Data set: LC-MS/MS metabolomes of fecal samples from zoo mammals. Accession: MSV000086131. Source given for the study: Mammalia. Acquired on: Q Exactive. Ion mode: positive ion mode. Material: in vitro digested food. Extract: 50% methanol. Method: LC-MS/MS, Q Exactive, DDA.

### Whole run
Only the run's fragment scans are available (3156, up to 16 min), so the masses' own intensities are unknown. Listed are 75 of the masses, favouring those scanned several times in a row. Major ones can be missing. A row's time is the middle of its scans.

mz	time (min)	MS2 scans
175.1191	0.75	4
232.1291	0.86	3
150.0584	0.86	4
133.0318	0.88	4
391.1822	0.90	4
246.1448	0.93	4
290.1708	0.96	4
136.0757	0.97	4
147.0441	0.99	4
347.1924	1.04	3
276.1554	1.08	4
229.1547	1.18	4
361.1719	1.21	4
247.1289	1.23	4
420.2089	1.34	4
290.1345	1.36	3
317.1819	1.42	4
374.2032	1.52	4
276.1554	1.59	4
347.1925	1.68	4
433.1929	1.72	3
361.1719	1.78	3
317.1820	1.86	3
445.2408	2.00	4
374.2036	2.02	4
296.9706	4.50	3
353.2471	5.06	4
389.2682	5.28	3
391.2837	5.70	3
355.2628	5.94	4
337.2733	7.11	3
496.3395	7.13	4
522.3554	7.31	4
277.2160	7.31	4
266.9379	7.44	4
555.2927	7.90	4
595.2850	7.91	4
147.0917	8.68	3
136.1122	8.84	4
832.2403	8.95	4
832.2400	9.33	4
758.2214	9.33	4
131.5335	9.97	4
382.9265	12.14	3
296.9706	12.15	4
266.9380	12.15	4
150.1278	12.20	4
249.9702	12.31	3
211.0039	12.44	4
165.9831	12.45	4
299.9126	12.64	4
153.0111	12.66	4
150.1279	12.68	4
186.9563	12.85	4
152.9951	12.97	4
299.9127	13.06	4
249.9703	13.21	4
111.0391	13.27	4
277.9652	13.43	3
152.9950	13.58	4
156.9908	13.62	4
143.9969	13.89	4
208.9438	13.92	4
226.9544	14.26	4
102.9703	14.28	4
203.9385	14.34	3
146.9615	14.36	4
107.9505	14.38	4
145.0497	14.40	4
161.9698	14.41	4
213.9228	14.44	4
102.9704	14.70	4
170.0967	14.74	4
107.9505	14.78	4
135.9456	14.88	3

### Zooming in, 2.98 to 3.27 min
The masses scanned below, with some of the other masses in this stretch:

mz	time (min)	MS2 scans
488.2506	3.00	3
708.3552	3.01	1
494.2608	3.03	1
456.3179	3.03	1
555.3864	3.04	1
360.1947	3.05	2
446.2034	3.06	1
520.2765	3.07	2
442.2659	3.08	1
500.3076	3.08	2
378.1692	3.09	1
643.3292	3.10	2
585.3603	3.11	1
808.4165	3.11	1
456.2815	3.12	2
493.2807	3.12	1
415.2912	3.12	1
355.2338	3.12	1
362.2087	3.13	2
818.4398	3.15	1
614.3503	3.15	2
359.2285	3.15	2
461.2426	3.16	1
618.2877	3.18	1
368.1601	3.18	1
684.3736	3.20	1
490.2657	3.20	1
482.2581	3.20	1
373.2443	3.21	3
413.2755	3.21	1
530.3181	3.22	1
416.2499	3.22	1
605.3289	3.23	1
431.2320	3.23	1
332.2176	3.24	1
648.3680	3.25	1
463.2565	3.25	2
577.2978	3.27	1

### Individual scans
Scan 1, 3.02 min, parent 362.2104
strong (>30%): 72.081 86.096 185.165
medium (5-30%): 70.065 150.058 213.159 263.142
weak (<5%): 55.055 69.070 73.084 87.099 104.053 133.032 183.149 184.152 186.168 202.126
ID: C16H32N3O4S+; most likely C16H31N3O4S as [M+H]+. No structure assigned. (p = 1.00). Class: Polypeptides.
Fragment ions:
263.142 = C11H23N2O3S+ (loss of C5H9NO)
213.159 = C11H21N2O2+
185.165 = C10H21N2O+
150.058 = C5H12NO2S+
86.096 = C5H12N+
72.081 = C4H10N+
70.065 = C4H8N+
Candidates for C16H31N3O4S [M+H]+, with the chance of each:
Ile-Val-Met, CCC(C)C(N)C(=O)NC(C(=O)NC(CCSC)C(=O)O)C(C)C: 19%
Leu-Val-Met, CSCCC(NC(=O)C(NC(=O)C(N)CC(C)C)C(C)C)C(=O)O: 5%
Val-Ile-Met, CCC(C)C(NC(=O)C(N)C(C)C)C(=O)NC(CCSC)C(=O)O: 4%
none of these: 72%

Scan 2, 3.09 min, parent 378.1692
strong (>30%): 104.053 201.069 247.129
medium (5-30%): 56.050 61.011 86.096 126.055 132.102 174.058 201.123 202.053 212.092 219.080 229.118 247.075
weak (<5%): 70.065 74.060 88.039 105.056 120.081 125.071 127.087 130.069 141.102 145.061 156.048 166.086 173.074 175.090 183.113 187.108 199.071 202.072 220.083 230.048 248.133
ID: [M+H]+ of C15H27N3O6S; a weak lead is Met-Asp-Leu, CSCCC(N)C(=O)NC(CC(=O)O)C(=O)NC(CC(C)C)C(=O)O or something close to it. (p = 0.52).
Fragment ions:
247.129 = C10H19N2O5+
247.075 = C9H15N2O4S+
229.118 = C10H17N2O4+
219.080 = C8H15N2O3S+
212.092 = C10H14NO4+
202.053 = C8H12NO3S+
201.123 = C9H17N2O3+
201.069 = C8H13N2O2S+
187.108 = C8H15N2O3+
174.058 = C7H12NO2S+
132.102 = C6H14NO2+
126.055 = C6H8NO2+
120.081 = C8H10N+
104.053 = C4H10NS+
86.096 = C5H12N+
61.011 = C2H5S+
56.050 = C3H6N+
Candidates for C15H27N3O6S [M+H]+, with the chance of each:
Met-Asp-Leu, CSCCC(N)C(=O)NC(CC(=O)O)C(=O)NC(CC(C)C)C(=O)O: 40%
Met-Asp-Ile, CCC(C)C(NC(=O)C(CC(=O)O)NC(=O)C(N)CCSC)C(=O)O: 5%
none of these: 55%

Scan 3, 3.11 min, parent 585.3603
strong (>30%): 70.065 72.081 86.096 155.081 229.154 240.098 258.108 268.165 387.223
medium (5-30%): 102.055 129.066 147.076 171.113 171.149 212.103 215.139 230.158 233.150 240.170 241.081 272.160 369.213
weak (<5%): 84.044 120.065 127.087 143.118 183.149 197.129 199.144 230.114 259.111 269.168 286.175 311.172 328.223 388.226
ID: Best ion formula, uncertain: C27H49N6O8+. (p = 0.82).
Fragment ions:
387.223 = C17H31N4O6+
369.213 = C17H29N4O5+
286.175 = C13H24N3O4+
272.160 = C12H22N3O4+
268.165 = C13H22N3O3+
258.108 = C10H16N3O5+
241.081 = C10H13N2O5+
240.170 = C12H22N3O2+
240.098 = C10H14N3O4+
233.150 = C10H21N2O4+
229.154 = C11H21N2O3+
215.139 = C10H19N2O3+
212.103 = C9H14N3O3+
171.149 = C9H19N2O+
171.113 = C8H15N2O2+
155.081 = C7H11N2O2+
147.076 = C5H11N2O3+
129.066 = C5H9N2O2+
127.087 = C6H11N2O+
102.055 = C4H8NO2+
86.096 = C5H12N+
84.044 = C4H6NO+
72.081 = C4H10N+
70.065 = C4H8N+

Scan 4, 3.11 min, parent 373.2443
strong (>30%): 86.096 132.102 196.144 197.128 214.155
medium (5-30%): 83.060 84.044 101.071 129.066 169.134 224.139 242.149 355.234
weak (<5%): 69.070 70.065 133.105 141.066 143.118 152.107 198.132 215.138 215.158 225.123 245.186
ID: C17H33N4O5+; most likely C17H32N4O5 as [M+H]+. No structure assigned. (p = 1.00). Class: Carboxylic acids and derivatives.
Fragment ions:
355.234 = C17H31N4O4+ (loss of H2O)
245.186 = C12H25N2O3+
242.149 = C11H20N3O3+
225.123 = C11H17N2O3+
224.139 = C11H18N3O2+
214.155 = C10H20N3O2+
197.128 = C10H17N2O2+
196.144 = C10H18N3O+
169.134 = C9H17N2O+
132.102 = C6H14NO2+
129.066 = C5H9N2O2+
101.071 = C4H9N2O+
86.096 = C5H12N+
84.044 = C4H6NO+
83.060 = C4H7N2+
Candidates for C17H32N4O5 [M+H]+, with the chance of each:
Gln-Ile-Leu, CCC(C)C(NC(=O)C(N)CCC(N)=O)C(=O)NC(CC(C)C)C(=O)O: 13%
Gln-Leu-Leu, CC(C)CC(NC(=O)C(CC(C)C)NC(=O)C(N)CCC(N)=O)C(=O)O: 12%
Gln-Leu-Ile, CCC(C)C(NC(=O)C(CC(C)C)NC(=O)C(N)CCC(N)=O)C(=O)O: 8%
Gln-Ile-Ile, CCC(C)C(NC(=O)C(NC(=O)C(N)CCC(N)=O)C(C)CC)C(=O)O: 6%
none of these: 61%

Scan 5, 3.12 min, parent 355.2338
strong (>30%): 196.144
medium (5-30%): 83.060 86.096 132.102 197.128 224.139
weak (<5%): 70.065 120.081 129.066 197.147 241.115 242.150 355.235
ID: Best ion formula, uncertain: C17H31N4O4+. (p = 0.79).
Fragment ions:
355.235 = C17H31N4O4+ (precursor)
224.139 = C11H18N3O2+
197.128 = C10H17N2O2+
196.144 = C10H18N3O+
132.102 = C6H14NO2+
86.096 = C5H12N+
83.060 = C4H7N2+

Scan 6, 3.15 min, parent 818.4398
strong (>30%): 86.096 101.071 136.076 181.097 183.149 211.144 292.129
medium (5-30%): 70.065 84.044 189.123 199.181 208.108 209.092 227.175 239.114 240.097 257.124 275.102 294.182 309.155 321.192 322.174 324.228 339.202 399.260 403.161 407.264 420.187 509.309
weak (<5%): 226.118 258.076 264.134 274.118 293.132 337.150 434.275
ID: Best ion formula, uncertain: C38H60N9O11+. (p = 0.55).
Fragment ions:
324.228 = C17H30N3O3+
321.192 = C16H25N4O3+
294.182 = C15H24N3O3+
292.129 = C14H18N3O4+
275.102 = C14H15N2O4+
274.118 = C14H16N3O3+
258.076 = C14H12NO4+
257.124 = C10H17N4O4+
240.097 = C10H14N3O4+
239.114 = C10H15N4O3+
227.175 = C12H23N2O2+
226.118 = C10H16N3O3+
211.144 = C11H19N2O2+
209.092 = C10H13N2O3+
208.108 = C10H14N3O2+
199.181 = C11H23N2O+
189.123 = C8H17N2O3+
183.149 = C10H19N2O+
181.097 = C9H13N2O2+
136.076 = C8H10NO+
101.071 = C4H9N2O+
86.096 = C5H12N+
84.044 = C4H6NO+
70.065 = C4H8N+

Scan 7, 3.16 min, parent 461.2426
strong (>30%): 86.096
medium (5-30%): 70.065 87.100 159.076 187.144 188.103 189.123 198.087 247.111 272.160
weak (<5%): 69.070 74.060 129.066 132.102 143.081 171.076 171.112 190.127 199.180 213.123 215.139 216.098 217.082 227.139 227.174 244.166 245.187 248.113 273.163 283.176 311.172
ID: C20H37N4O6S+; most likely C20H36N4O6S as [M+H]+. No structure assigned. (p = 0.81).
Fragment ions:
272.160 = C12H22N3O4+
216.098 = C8H14N3O4+
198.087 = C8H12N3O3+
189.123 = C8H17N2O3+
188.103 = C7H14N3O3+
187.144 = C9H19N2O2+
159.076 = C6H11N2O3+
86.096 = C5H12N+
70.065 = C4H8N+
Candidates for C20H36N4O6S [M+H]+, with the chance of each:
CCC(C)C(N)C(=O)NC(C(=O)N1CCCC1C(=O)NC(CCSC)C(=O)O)C(C)O (in silico): 6%
CCC(C)C(NC(=O)C(N)C(C)O)C(=O)N1CCCC1C(=O)NC(CCSC)C(=O)O (in silico): 4%
none of these: 90%

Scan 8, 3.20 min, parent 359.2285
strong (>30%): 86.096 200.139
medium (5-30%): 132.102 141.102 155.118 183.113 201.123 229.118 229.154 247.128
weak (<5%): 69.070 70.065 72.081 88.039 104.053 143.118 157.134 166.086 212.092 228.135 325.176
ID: [M+H]+ of C16H30N4O5; a weak lead is Asn-Leu-Ile, CCC(C)C(NC(=O)C(CC(C)C)NC(=O)C(N)CC(N)=O)C(=O)O or something close to it. (p = 0.52). Class: Polypeptides.
Fragment ions:
247.128 = C10H19N2O5+
229.154 = C11H21N2O3+
229.118 = C10H17N2O4+
201.123 = C9H17N2O3+
200.139 = C9H18N3O2+
183.113 = C9H15N2O2+
155.118 = C8H15N2O+
141.102 = C7H13N2O+
132.102 = C6H14NO2+
86.096 = C5H12N+
70.065 = C4H8N+

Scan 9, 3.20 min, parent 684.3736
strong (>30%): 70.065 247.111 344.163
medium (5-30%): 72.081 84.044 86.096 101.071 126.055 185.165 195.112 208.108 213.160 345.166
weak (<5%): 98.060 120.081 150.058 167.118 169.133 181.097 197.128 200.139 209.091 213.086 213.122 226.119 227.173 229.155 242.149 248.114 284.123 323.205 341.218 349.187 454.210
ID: Small ions: 126.055 C6H8NO2+, 101.071 C4H9N2O+, 86.096 C5H12N+, 84.044 C4H6NO+, 72.081 C4H10N+, 70.065 C4H8N+.

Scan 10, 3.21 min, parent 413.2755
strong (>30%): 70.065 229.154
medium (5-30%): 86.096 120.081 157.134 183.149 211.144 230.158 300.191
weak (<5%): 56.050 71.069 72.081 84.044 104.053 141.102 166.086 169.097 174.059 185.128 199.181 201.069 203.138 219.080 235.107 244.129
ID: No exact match. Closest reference: diprotin A, CCC(C)C(N)C(=O)N1CCCC1C(=O)NC(C(=O)O)C(C)CC ([M+H]+ 342.2387), shifted by +71.0371 (+C3H5NO). Likely C20H36N4O5, observed as [M+H]+.
Fragment ions:
300.191 = C14H26N3O4+
229.154 = C11H21N2O3+
211.144 = C11H19N2O2+
203.138 = C9H19N2O3+
183.149 = C10H19N2O+
169.097 = C8H13N2O2+
157.134 = C8H17N2O+
141.102 = C7H13N2O+
86.096 = C5H12N+
84.044 = C4H6NO+
72.081 = C4H10N+
70.065 = C4H8N+

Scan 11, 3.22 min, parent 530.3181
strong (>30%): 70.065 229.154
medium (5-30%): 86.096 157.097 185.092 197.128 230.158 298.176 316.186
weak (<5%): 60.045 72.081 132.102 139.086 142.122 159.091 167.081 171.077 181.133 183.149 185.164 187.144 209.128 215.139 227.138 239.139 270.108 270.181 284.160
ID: Best ion formula, uncertain: C24H44N5O8+. (p = 0.51).
Fragment ions:
316.186 = C14H26N3O5+
298.176 = C14H24N3O4+
284.160 = C13H22N3O4+
229.154 = C11H21N2O3+
197.128 = C10H17N2O2+
185.092 = C8H13N2O3+
157.097 = C7H13N2O2+
86.096 = C5H12N+
70.065 = C4H8N+

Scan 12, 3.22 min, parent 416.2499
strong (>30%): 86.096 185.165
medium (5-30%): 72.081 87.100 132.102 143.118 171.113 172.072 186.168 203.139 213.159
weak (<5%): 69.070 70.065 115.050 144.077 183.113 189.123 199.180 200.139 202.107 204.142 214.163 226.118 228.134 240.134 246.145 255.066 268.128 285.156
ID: C18H34N5O6+; most likely C18H33N5O6 as [M+H]+. No structure assigned. (p = 0.99). Class: Polypeptides.
Fragment ions:
213.159 = C11H21N2O2+
203.139 = C9H19N2O3+
189.123 = C8H17N2O3+
185.165 = C10H21N2O+
172.072 = C6H10N3O3+
171.113 = C8H15N2O2+
143.118 = C7H15N2O+
132.102 = C6H14NO2+
86.096 = C5H12N+
72.081 = C4H10N+

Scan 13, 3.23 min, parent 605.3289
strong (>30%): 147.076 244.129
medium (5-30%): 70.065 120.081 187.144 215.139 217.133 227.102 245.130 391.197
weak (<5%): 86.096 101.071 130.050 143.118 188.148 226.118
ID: C29H45N6O8+; most likely C29H44N6O8 as [M+H]+. No structure assigned. (p = 0.97). Class: Polypeptides.
Fragment ions:
391.197 = C19H27N4O5+
244.129 = C10H18N3O4+
227.102 = C10H15N2O4+
217.133 = C13H17N2O+
215.139 = C10H19N2O3+
187.144 = C9H19N2O2+
147.076 = C5H11N2O3+
120.081 = C8H10N+
70.065 = C4H8N+

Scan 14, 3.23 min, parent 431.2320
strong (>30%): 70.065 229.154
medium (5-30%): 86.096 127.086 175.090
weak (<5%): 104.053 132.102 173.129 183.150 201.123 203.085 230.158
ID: C19H35N4O5S+; most likely C19H34N4O5S as [M+H]+. No structure assigned. (p = 0.93).
Fragment ions:
229.154 = C11H21N2O3+
175.090 = C7H15N2OS+
127.086 = C6H11N2O+
86.096 = C5H12N+
70.065 = C4H8N+

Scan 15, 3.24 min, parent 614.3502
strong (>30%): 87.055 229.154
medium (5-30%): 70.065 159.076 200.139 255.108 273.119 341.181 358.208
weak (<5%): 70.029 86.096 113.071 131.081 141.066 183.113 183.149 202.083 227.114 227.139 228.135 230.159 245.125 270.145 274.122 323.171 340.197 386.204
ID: C27H48N7O9+; most likely C27H47N7O9 as [M+H]+. No structure assigned. (p = 0.97). Class: Polypeptides.
Fragment ions:
273.119 = C10H17N4O5+
255.108 = C10H15N4O4+
229.154 = C11H21N2O3+
200.139 = C9H18N3O2+
159.076 = C6H11N2O3+
87.055 = C3H7N2O+
86.096 = C5H12N+
70.065 = C4H8N+

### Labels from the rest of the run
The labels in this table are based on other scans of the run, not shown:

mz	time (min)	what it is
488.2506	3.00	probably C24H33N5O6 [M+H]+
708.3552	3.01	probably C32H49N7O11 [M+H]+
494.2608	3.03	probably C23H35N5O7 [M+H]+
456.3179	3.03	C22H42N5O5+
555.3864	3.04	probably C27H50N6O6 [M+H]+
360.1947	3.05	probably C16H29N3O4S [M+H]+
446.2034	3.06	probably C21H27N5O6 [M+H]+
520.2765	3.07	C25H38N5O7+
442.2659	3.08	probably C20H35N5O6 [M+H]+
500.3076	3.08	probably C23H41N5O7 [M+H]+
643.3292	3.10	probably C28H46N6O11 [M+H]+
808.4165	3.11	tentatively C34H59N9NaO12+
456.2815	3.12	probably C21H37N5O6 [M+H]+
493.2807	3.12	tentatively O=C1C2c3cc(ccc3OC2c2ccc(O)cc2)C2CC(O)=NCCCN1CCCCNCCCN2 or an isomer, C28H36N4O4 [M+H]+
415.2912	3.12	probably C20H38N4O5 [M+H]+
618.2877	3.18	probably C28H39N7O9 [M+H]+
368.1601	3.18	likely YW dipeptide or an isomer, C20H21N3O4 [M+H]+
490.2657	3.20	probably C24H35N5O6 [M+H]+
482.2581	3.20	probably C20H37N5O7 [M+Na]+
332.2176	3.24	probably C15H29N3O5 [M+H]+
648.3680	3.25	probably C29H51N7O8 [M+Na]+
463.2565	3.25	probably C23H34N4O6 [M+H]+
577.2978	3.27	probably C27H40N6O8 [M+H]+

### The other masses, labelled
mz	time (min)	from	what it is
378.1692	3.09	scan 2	tentatively Met-Asp-Leu or an isomer, C15H27N3O6S [M+H]+
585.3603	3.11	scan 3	tentatively C27H49N6O8+
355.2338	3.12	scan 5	tentatively C17H31N4O4+
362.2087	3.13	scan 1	probably C16H31N3O4S [M+H]+
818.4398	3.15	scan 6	tentatively C38H60N9O11+
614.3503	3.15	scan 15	probably C27H47N7O9 [M+H]+
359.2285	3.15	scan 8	tentatively Asn-Leu-Ile or an isomer, C16H30N4O5 [M+H]+
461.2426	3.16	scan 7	probably C20H36N4O6S [M+H]+
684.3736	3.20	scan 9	unknown
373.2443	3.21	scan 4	probably C17H32N4O5 [M+H]+
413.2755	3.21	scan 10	probably C20H36N4O5 [M+H]+
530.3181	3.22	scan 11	tentatively C24H44N5O8+
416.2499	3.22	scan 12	probably C18H33N5O6 [M+H]+
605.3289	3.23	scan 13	probably C29H44N6O8 [M+H]+
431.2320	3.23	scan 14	probably C19H34N4O5S [M+H]+